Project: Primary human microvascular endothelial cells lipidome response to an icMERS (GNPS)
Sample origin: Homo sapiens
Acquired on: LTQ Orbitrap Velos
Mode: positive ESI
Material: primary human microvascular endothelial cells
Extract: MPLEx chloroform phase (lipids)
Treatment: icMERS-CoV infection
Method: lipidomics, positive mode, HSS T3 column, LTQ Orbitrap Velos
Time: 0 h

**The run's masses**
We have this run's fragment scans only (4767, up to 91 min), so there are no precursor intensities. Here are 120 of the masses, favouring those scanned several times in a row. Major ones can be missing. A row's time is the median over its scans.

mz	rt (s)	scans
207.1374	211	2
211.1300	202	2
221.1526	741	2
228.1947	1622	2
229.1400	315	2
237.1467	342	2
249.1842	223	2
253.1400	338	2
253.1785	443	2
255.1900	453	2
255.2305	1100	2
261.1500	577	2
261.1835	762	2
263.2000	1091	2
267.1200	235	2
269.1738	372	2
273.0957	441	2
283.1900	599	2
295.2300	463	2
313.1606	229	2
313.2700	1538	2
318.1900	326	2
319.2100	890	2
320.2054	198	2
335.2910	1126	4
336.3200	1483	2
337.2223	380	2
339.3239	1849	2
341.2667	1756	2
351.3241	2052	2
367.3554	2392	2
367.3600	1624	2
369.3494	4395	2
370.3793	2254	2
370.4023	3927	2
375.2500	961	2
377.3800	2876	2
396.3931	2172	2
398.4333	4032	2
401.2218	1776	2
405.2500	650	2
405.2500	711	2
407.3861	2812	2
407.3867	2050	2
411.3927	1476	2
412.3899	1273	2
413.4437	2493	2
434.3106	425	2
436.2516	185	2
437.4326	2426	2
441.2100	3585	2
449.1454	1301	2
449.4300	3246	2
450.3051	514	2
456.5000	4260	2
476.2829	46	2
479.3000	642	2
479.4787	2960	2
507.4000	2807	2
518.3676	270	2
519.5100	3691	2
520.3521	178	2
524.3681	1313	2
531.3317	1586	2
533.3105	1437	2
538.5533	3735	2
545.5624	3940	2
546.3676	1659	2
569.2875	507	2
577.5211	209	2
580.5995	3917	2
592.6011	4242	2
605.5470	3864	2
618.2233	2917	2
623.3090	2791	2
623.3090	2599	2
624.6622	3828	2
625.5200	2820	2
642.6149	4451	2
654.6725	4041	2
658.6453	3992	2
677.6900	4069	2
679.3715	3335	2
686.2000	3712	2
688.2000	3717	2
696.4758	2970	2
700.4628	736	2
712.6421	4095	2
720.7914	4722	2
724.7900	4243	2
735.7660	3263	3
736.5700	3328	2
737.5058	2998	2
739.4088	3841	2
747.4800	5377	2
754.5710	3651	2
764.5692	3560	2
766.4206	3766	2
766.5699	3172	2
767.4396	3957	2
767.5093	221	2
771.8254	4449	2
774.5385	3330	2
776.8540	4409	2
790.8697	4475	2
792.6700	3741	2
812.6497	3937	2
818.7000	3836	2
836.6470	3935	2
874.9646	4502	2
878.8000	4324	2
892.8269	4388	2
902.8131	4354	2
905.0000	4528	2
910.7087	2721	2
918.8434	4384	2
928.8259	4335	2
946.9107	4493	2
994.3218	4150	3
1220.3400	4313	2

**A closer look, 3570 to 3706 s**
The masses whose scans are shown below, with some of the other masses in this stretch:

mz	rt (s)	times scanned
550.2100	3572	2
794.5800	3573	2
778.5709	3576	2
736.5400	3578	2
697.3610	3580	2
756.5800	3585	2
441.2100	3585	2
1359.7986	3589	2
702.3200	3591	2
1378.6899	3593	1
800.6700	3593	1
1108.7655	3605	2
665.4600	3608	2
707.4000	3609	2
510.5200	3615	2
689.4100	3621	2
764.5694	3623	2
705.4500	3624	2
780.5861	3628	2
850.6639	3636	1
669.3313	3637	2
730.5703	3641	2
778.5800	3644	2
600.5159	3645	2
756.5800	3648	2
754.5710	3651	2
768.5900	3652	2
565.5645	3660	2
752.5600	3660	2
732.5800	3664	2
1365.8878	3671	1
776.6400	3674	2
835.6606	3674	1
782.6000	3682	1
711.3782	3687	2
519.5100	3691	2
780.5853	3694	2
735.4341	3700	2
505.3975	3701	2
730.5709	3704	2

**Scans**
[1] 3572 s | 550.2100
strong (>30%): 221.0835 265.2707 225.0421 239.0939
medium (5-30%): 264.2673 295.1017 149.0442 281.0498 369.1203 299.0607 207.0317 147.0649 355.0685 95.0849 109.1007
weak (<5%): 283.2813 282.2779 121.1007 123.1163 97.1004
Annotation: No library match. Formula: undetermined. Fragments with one fitting formula: 109.1007 C8H13+, 95.0849 C7H11+.

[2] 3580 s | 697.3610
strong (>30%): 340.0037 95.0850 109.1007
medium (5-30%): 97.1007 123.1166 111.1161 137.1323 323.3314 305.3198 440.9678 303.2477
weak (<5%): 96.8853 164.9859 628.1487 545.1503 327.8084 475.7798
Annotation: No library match. Formula: undetermined. Fragments with one fitting formula: 123.1166 C9H15+, 111.1161 C8H15+, 109.1007 C8H13+, 97.1007 C7H13+, 95.0850 C7H11+.

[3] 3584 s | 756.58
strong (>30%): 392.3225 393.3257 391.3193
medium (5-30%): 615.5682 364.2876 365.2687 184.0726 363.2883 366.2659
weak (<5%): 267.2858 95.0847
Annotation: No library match. Formula: undetermined.

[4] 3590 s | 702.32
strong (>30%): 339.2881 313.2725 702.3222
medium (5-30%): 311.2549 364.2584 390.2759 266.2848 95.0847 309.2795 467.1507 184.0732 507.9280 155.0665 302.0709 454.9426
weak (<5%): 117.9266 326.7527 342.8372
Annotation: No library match. Formula: undetermined. Fragments with one fitting formula: 95.0847 C7H11+.

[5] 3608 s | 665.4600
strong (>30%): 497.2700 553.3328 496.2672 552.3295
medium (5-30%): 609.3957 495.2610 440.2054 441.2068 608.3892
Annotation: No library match. Formula: undetermined.

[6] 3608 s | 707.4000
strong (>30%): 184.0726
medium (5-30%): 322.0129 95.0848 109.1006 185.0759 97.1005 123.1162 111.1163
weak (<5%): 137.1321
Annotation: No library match. Formula: undetermined. Fragments with one fitting formula: 123.1162 C9H15+, 111.1163 C8H15+, 109.1006 C8H13+, 97.1005 C7H13+, 95.0848 C7H11+.

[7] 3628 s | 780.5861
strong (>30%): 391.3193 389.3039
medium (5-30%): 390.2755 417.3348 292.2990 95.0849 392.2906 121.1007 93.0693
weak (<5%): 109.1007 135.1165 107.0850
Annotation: Peaks explained: 417.3348 C27H45O3+, 391.3193 C25H43O3+, 390.2755 C20H41NO4P+. C45H82NO7P, [M+H]+: PE O-40:5 or an isomer (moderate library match). (ether phosphatidylethanolamine)

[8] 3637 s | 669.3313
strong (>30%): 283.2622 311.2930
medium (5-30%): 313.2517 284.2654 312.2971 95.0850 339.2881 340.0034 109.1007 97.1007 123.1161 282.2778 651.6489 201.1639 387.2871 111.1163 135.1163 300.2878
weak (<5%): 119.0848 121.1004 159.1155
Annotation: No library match. Formula: undetermined. Fragments with one fitting formula: 123.1161 C9H15+, 111.1163 C8H15+, 109.1007 C8H13+, 97.1007 C7H13+, 95.0850 C7H11+.

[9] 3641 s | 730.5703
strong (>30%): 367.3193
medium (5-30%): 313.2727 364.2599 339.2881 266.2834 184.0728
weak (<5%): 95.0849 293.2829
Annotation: Assigned product ions: 367.3193 C23H43O3+, 364.2599 C18H39NO4P+, 339.2881 C21H39O3+, 313.2727 C19H37O3+, 266.2834 C18H36N+, 184.0728 C5H15NO4P+. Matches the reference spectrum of PE O-36:2: C41H80NO7P, ion [M+H]+. Belongs to ether phosphatidylethanolamine.

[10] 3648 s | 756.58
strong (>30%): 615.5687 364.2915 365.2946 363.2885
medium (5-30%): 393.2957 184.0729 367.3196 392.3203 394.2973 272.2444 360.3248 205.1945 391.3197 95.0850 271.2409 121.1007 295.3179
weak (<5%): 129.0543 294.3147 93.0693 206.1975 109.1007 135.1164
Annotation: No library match. Formula: undetermined. Fragments with one fitting formula: 121.1007 C9H13+, 95.0850 C7H11+.

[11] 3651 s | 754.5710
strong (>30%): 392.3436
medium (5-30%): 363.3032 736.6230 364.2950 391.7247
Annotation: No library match. Formula: undetermined.

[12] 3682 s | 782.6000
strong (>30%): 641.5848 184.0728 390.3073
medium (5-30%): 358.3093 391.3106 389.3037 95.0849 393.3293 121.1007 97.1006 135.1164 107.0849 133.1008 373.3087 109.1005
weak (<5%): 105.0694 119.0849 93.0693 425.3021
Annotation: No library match. Formula: undetermined. Fragments with one fitting formula: 135.1164 C10H15+, 121.1007 C9H13+, 107.0849 C8H11+, 97.1006 C7H13+, 95.0849 C7H11+.

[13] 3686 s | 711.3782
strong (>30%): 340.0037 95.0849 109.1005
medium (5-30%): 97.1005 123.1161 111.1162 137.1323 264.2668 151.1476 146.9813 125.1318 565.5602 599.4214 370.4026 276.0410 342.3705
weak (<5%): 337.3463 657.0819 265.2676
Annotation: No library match. Formula: undetermined. Fragments with one fitting formula: 123.1161 C9H15+, 111.1162 C8H15+, 109.1005 C8H13+, 97.1005 C7H13+, 95.0849 C7H11+.

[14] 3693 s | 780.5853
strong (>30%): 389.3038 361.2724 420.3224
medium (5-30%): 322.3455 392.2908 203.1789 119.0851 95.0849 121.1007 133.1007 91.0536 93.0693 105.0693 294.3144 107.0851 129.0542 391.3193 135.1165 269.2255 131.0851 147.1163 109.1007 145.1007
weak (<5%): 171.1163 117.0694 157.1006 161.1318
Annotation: Fragment formulas: 389.3038 C25H41O3+, 361.2724 C23H37O3+, 322.3455 C22H44N+. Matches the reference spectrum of PE O-40:5: C45H82NO7P, ion [M+H]+. Class: ether phosphatidylethanolamine.

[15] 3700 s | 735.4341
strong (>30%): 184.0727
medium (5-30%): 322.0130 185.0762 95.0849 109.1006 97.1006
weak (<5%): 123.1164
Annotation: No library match. Formula: undetermined. Fragments with one fitting formula: 109.1006 C8H13+, 97.1006 C7H13+, 95.0849 C7H11+.

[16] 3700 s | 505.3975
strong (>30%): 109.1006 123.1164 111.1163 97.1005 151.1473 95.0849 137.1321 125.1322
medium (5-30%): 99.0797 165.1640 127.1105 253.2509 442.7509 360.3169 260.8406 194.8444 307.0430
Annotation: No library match. Formula: undetermined. Fragments with one fitting formula: 151.1473 C11H19+, 123.1164 C9H15+, 111.1163 C8H15+, 109.1006 C8H13+, 97.1005 C7H13+.

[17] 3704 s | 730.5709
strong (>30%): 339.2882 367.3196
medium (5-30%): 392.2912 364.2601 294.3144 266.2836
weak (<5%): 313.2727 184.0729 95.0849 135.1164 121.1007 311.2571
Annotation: Fragments: 367.3196 C23H43O3+, 339.2882 C21H39O3+. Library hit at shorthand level: PE O-36:2 | C41H80NO7P | [M+H]+. Class: ether phosphatidylethanolamine.

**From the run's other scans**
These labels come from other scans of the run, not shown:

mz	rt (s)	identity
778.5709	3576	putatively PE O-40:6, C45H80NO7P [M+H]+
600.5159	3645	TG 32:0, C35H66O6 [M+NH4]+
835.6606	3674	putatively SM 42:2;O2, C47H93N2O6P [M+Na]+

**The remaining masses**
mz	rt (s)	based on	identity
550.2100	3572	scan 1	unknown
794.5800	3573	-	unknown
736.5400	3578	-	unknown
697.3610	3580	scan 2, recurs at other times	unknown (perhaps background, or a peak's tail)
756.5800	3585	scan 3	unknown
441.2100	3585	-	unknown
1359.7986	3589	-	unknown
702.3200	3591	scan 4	unknown
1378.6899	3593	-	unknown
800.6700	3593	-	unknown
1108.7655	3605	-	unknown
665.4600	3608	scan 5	unknown
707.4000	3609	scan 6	unknown
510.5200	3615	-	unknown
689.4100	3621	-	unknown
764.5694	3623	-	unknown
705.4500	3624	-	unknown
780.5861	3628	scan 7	tentatively PE O-40:5 or an isomer, C45H82NO7P [M+H]+
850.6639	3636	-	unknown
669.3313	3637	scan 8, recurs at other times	unknown (perhaps background, or a peak's tail)
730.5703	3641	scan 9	putatively PE O-36:2, C41H80NO7P [M+H]+
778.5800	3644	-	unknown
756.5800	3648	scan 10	unknown
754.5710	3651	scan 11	unknown
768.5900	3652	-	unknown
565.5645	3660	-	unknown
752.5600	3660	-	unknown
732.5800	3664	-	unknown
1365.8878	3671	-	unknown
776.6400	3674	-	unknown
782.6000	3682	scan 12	unknown
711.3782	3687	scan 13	unknown
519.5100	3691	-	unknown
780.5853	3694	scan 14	putatively PE O-40:5, C45H82NO7P [M+H]+
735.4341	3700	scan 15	unknown
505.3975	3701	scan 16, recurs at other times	unknown (perhaps background, or a peak's tail)
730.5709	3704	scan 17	putatively PE O-36:2, C41H80NO7P [M+H]+